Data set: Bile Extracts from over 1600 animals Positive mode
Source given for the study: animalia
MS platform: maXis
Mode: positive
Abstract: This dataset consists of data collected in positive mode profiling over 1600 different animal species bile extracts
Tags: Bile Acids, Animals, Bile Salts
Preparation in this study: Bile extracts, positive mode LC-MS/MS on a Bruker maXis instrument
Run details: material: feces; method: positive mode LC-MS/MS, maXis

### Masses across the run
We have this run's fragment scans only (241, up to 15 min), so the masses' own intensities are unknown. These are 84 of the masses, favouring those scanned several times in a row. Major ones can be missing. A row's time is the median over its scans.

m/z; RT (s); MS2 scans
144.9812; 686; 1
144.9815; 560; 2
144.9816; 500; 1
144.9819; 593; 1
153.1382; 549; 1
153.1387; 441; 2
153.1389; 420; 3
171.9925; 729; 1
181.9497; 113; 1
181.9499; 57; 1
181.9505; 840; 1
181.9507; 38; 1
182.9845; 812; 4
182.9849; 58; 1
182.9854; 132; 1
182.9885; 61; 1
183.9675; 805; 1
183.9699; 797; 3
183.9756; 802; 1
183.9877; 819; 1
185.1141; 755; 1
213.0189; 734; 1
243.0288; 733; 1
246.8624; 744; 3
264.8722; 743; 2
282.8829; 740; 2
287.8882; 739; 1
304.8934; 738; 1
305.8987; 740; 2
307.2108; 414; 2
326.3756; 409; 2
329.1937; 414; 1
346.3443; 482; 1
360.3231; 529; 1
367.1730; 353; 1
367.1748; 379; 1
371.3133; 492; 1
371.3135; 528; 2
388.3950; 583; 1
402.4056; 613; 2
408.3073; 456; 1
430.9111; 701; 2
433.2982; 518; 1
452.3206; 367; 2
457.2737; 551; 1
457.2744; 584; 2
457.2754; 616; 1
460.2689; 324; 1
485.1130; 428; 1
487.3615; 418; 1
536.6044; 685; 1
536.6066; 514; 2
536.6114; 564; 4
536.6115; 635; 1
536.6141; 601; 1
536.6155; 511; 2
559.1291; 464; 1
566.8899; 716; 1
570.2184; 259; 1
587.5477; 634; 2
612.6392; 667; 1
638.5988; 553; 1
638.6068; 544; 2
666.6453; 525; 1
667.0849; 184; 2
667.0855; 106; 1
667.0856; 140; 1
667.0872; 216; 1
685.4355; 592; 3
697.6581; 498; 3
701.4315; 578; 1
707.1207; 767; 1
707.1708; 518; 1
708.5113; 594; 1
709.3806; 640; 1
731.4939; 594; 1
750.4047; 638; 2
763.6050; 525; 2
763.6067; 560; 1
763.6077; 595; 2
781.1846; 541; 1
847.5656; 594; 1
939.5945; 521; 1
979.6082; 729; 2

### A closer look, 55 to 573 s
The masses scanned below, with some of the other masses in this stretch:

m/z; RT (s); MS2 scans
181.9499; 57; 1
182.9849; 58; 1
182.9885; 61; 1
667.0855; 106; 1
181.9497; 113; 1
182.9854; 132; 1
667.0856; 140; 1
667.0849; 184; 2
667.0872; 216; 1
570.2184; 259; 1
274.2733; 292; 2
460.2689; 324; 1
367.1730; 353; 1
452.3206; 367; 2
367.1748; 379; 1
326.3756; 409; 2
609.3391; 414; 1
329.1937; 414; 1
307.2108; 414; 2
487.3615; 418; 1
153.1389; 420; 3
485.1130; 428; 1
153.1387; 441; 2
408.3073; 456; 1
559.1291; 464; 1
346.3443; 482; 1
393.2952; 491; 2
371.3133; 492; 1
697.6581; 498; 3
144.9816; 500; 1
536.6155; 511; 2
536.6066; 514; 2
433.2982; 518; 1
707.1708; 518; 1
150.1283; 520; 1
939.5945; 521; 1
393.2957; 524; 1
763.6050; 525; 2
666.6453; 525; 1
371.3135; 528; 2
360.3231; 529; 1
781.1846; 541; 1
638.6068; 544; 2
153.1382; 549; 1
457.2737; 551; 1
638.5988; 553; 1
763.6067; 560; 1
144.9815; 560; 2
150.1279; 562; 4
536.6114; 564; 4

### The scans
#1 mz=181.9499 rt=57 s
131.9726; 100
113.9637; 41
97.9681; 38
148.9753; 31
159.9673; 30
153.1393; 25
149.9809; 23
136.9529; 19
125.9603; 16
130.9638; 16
Likely inorganic or metal-containing ion. (p = 0.80)

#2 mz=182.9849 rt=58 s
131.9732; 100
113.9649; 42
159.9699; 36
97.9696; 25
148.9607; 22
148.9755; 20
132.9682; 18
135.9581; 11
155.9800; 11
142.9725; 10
Likely inorganic or metal-containing ion. A better scan would help confirm this. (p = 0.78)

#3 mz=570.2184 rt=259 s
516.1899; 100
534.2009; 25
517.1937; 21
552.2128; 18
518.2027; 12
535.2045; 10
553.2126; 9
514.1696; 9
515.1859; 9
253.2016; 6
Losses from the precursor: 2 H2O to 534.2009, 3 H2O to 516.1899.

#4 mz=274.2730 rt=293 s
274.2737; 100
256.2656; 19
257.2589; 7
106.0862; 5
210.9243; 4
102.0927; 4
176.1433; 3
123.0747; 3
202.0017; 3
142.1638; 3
Likely formula C16H35NO2 ([M+H]+, ion C16H36NO2+).

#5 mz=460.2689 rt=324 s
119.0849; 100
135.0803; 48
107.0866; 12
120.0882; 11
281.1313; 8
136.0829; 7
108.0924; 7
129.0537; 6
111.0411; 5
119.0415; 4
By mass alone: 107.0866 C8H11+. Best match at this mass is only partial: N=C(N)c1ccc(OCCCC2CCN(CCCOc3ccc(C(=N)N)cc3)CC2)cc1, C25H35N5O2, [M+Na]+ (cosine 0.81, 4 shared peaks).

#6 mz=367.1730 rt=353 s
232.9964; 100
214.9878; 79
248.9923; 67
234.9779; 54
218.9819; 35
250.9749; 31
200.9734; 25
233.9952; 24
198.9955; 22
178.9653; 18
Probably not a sample metabolite as such: iron adduct ion, FeC15H35O6+. (p = 0.82)

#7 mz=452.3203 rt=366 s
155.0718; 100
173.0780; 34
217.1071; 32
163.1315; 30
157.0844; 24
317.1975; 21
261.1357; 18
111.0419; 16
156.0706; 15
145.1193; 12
Composition C22H46NO8+; not identified further. A better scan would help confirm this. (p = 0.98).
Assigned peaks: 157.0844 = C8H13O3+; 163.1315 = C8H19O3+; 217.1071 = C10H17O5+

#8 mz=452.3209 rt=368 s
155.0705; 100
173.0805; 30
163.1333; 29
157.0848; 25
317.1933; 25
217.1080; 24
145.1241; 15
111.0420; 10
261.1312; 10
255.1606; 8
Likely Bis[2-(2-butoxyethoxy)ethyl] hexandioate, CCCCOCCOCCOC(=O)CCCCC(=O)OCCOCCOCCCC or a close isomer (C22H42O8, [M+NH4]+). (p = 0.76).
Structure candidates for C22H42O8 [M+NH4]+, most likely first: 0.46 Bis[2-(2-butoxyethoxy)ethyl] hexandioate, CCCCOCCOCCOC(=O)CCCCC(=O)OCCOCCOCCCC; 0.08 bis[2-[2-(2-methylpropoxy)ethoxy]ethyl] hexanedioate, CC(C)COCCOCCOC(=O)CCCCC(=O)OCCOCCOCC(C)C; 0.05 bis[2-(2-butoxyethoxy)ethyl] 2-propylpropanedioate, CCCCOCCOCCOC(=O)C(CCC)C(=O)OCCOCCOCCCC; 0.03 CC(C)(C)OCCOCCOC(=O)CCCCC(=O)OCCOCCOC(C)(C)C; 0.03 bis[2-(2-butoxyethoxy)ethyl] 3-methylpentanedioate, CCCCOCCOCCOC(=O)CC(C)CC(=O)OCCOCCOCCCC; 0.35 none of these
Assigned peaks: 155.0705 = C8H11O3+; 157.0848 = C8H13O3+; 163.1333 = C8H19O3+; 173.0805 = C8H13O4+; 217.1080 = C10H17O5+

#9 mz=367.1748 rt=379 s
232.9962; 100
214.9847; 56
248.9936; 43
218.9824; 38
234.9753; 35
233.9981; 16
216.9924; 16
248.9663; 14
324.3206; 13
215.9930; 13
Probably not a sample metabolite as such: iron adduct ion, FeC15H35O6+. (p = 0.82)

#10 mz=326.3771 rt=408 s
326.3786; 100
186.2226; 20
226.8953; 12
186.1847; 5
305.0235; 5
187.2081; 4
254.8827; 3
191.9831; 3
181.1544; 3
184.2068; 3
[M]+ of C22H48N; a weak lead is Didecyl-dimethylammonium, CCCCCCCCCC[N+](C)(C)CCCCCCCCCC or something close to it.

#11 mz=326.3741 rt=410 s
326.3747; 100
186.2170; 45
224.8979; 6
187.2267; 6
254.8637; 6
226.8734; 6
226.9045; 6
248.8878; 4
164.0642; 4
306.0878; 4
Ion formula probably C22H48N+. A better scan would help confirm this.

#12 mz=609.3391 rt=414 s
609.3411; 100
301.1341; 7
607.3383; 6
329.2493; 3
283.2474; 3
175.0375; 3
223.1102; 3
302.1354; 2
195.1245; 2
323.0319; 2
Composition C34H50NaO8+; not identified further. This ion alone may not settle the call.

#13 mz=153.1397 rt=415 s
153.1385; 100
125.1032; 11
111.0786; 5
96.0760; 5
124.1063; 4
Ion formula probably C9H17N2+.

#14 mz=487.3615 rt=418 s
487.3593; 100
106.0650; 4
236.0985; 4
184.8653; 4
Ion formula probably C25H52NaO7+. This ion alone may not settle the call.

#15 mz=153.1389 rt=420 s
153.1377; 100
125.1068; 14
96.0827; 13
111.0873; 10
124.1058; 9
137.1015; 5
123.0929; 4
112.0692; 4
Composition C9H17N2+; not identified further. A better scan would help confirm this.

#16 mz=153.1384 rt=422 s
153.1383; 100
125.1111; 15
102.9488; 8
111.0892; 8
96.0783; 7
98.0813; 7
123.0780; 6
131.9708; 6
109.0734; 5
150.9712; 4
Composition C9H17N2+; not identified further.

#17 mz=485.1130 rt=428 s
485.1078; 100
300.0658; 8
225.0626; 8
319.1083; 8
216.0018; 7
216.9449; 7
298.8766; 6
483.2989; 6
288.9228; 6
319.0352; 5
Ion formula probably C23H21F3N2NaO3S+. This ion alone may not settle the call. (p = 0.82)

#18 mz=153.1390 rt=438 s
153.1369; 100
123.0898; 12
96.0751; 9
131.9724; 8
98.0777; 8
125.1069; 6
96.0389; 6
Ion formula probably C9H17N2+.

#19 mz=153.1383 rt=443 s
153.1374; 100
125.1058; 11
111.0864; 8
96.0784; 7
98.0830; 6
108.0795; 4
Composition C9H17N2+; not identified further. (p = 1.00).
Assigned peaks: 108.0795 = C7H10N+ (loss of C2H7N); 125.1058 = C7H13N2+ (loss of C2H4); 153.1374 = C9H17N2+ precursor

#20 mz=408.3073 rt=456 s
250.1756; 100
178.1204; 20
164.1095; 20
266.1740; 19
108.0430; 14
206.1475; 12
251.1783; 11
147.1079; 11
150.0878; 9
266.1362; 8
Ion formula probably C24H42NO4+. This ion alone may not settle the call. Much of the strong signal is not assigned to this ion.

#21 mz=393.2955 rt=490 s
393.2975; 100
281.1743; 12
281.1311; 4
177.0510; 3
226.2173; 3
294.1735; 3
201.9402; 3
Likely formula C22H42O4 ([M+Na]+, ion C22H42NaO4+). (p = 0.79). Class: Fatty Acyls. A better scan would help confirm this.
Structure candidates for C22H42O4 [M+Na]+, most likely first: 0.29 Dioctyl adipate, CCCCCCCCOC(=O)CCCCC(=O)OCCCCCCCC; 0.08 Di(2-ethylhexyl) adipate, CCCCC(CC)COC(=O)CCCCC(=O)OCC(CC)CCCC; 0.63 none of these
Assigned peaks: 281.1743 = C14H26NaO4+; 393.2975 = C22H42NaO4+ precursor

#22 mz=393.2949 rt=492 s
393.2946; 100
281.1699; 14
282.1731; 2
Likely formula C22H42O4 ([M+Na]+, ion C22H42NaO4+). (p = 0.79). Class: Fatty Acyls. A better scan would help confirm this.
Structure candidates for C22H42O4 [M+Na]+, most likely first: 0.29 Dioctyl adipate, CCCCCCCCOC(=O)CCCCC(=O)OCCCCCCCC; 0.08 Di(2-ethylhexyl) adipate, CCCCC(CC)COC(=O)CCCCC(=O)OCC(CC)CCCC; 0.63 none of these
Assigned peaks: 281.1699 = C14H26NaO4+; 393.2946 = C22H42NaO4+ precursor

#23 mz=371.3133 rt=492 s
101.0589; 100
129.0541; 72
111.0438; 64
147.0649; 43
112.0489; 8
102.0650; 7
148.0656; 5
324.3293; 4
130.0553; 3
[M+H]+ of C22H42O4, probably Di(2-ethylhexyl) adipate, CCCCC(CC)COC(=O)CCCCC(=O)OCC(CC)CCCC. (p = 0.85). Class: Fatty Acyls.
Structure candidates for C22H42O4 [M+H]+, most likely first: 0.85 Di(2-ethylhexyl) adipate, CCCCC(CC)COC(=O)CCCCC(=O)OCC(CC)CCCC; 0.15 none of these
Assigned peaks: 101.0589 = C5H9O2+; 111.0438 = C6H7O2+; 129.0541 = C6H9O3+; 147.0649 = C6H11O4+

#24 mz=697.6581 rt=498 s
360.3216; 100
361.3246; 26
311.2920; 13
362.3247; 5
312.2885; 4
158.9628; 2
Composition C44H86N2NaO2+; not identified further. This ion alone may not settle the call. (p = 0.95).
Assigned peaks: 311.2920 = C20H39O2+; 312.2885 = C19H38NO2+; 360.3216 = C22H43NNaO+

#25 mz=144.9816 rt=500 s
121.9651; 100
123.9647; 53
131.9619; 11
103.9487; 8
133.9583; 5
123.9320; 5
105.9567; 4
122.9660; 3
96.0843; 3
Likely inorganic or metal-containing ion. (p = 0.80)

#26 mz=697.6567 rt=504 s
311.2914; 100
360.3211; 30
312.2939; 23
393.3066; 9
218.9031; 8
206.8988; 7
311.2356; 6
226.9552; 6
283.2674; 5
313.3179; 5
Composition C44H86N2NaO2+; not identified further. A better scan would help confirm this. (p = 0.97).
Assigned peaks: 311.2914 = C20H39O2+; 313.3179 = C19H41N2O+; 360.3211 = C22H43NNaO+

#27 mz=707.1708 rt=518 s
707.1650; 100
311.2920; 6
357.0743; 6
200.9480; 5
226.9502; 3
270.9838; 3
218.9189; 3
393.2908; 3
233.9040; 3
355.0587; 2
Likely siloxane background ion. A better scan would help confirm this. (p = 0.93)

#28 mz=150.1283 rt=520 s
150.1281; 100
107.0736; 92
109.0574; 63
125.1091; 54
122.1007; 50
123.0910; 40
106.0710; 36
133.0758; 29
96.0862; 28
Ion formula probably C10H16N+. Much of the strong signal is not assigned to this ion.

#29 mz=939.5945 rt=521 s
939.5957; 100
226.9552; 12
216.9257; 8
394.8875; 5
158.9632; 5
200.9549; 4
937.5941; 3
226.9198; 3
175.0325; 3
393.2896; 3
Ion formula probably C49H89NaO13P+. A better scan would help confirm this.

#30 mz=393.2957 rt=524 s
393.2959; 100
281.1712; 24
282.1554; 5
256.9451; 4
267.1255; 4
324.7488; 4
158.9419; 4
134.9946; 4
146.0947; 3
Candidate ion formulas, none certain: C19H41N2O6+ 0.09.

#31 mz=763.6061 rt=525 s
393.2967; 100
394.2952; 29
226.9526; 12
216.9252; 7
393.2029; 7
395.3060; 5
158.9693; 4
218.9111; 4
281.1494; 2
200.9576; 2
Composition C44H84NaO8+; not identified further. (p = 0.99) Class: Fatty Acyls.

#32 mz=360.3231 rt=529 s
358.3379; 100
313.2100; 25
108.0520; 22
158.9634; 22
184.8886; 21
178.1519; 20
Ion formula probably C22H43NNaO+. This ion alone may not settle the call.

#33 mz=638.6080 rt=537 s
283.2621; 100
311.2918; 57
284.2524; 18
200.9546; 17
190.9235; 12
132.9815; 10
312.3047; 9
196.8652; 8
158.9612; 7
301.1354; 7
Ion formula probably C40H80NO4+. (p = 0.88).
Assigned peaks: 283.2621 = C18H35O2+; 311.2918 = C20H39O2+

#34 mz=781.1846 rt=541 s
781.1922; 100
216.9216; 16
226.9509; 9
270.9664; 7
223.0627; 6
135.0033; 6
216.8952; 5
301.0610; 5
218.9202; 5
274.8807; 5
Likely siloxane background ion. A better scan would help confirm this. (p = 0.93)

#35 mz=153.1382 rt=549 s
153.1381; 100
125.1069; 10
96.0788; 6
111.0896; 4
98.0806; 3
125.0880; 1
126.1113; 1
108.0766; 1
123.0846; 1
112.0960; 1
Composition C9H17N2+; not identified further. A better scan would help confirm this.

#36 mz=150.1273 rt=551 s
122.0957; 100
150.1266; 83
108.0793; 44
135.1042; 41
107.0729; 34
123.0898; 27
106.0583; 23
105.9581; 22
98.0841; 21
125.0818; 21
Composition C10H16N+; not identified further. (p = 0.98).
Assigned peaks: 108.0793 = C7H10N+ (loss of C3H6); 122.0957 = C8H12N+ (loss of C2H4); 150.1266 = C10H16N+ precursor

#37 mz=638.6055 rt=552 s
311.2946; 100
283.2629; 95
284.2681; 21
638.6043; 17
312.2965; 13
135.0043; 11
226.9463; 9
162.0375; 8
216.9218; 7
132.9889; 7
Ion formula probably C40H80NO4+. (p = 0.88).
Assigned peaks: 283.2629 = C18H35O2+; 311.2946 = C20H39O2+; 638.6043 = C40H80NO4+ precursor

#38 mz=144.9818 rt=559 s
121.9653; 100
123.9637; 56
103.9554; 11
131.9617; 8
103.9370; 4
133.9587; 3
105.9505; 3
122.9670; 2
Likely inorganic or metal-containing ion. (p = 0.80)

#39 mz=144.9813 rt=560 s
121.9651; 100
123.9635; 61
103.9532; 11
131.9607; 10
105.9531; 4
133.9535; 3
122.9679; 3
Likely inorganic or metal-containing ion. (p = 0.80)

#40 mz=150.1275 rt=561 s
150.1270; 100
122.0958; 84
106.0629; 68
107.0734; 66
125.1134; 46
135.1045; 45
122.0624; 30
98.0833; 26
Composition C10H16N+; not identified further. (p = 0.98).
Assigned peaks: 122.0958 = C8H12N+ (loss of C2H4); 150.1270 = C10H16N+ precursor

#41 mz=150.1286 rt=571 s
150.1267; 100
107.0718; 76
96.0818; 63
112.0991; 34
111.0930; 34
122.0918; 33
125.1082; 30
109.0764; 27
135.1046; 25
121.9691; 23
Ion formula probably C10H16N+. A better scan would help confirm this.

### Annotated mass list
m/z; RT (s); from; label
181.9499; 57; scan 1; probably an inorganic or metal-containing ion
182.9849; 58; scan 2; probably an inorganic or metal-containing ion
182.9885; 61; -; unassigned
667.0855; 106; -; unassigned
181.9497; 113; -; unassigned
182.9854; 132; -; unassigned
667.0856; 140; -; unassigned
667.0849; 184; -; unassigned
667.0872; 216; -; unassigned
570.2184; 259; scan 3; unassigned
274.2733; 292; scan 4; probably C16H35NO2 [M+H]+
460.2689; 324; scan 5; unassigned
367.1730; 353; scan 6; probably an iron adduct ion
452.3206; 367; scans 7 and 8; likely Bis[2-(2-butoxyethoxy)ethyl] hexandioate or an isomer, C22H42O8 [M+NH4]+, usually a lab contaminant
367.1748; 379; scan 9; probably an iron adduct ion
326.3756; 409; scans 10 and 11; tentatively Didecyl-dimethylammonium or an isomer, C22H48N [M]+, usually a lab contaminant
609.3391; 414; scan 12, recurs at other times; probably C34H50NaO8+ (perhaps background, or a peak's tail)
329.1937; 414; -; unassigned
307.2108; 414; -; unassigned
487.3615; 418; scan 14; tentatively C25H52NaO7+
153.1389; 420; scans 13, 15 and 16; tentatively C9H17N2+
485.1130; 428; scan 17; tentatively C23H21F3N2NaO3S+
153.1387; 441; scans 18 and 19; tentatively C9H17N2+
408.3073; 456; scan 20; tentatively C24H42NO4+ (the spectrum may be mixed)
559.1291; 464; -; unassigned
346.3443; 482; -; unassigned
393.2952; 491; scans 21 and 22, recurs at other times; probably C22H42O4 [M+Na]+ (perhaps background, or a peak's tail)
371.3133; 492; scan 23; likely Di(2-ethylhexyl) adipate, C22H42O4 [M+H]+, usually a lab contaminant
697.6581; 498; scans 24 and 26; probably C44H86N2NaO2+
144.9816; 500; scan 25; probably an inorganic or metal-containing ion
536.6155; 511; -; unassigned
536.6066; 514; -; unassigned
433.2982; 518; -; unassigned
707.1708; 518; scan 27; probably a siloxane background ion
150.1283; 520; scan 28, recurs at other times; tentatively C10H16N+ (the spectrum may be mixed) (perhaps background, or a peak's tail)
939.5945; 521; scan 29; tentatively C49H89NaO13P+
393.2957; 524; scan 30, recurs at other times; unassigned (perhaps background, or a peak's tail)
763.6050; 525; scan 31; C44H84NaO8+
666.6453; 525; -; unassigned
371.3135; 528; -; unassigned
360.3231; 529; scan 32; tentatively C22H43NNaO+
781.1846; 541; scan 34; probably a siloxane background ion
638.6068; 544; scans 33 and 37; tentatively C40H80NO4+
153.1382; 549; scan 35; probably C9H17N2+
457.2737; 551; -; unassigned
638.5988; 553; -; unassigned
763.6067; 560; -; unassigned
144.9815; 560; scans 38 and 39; probably an inorganic or metal-containing ion
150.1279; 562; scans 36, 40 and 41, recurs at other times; C10H16N+ (perhaps background, or a peak's tail)
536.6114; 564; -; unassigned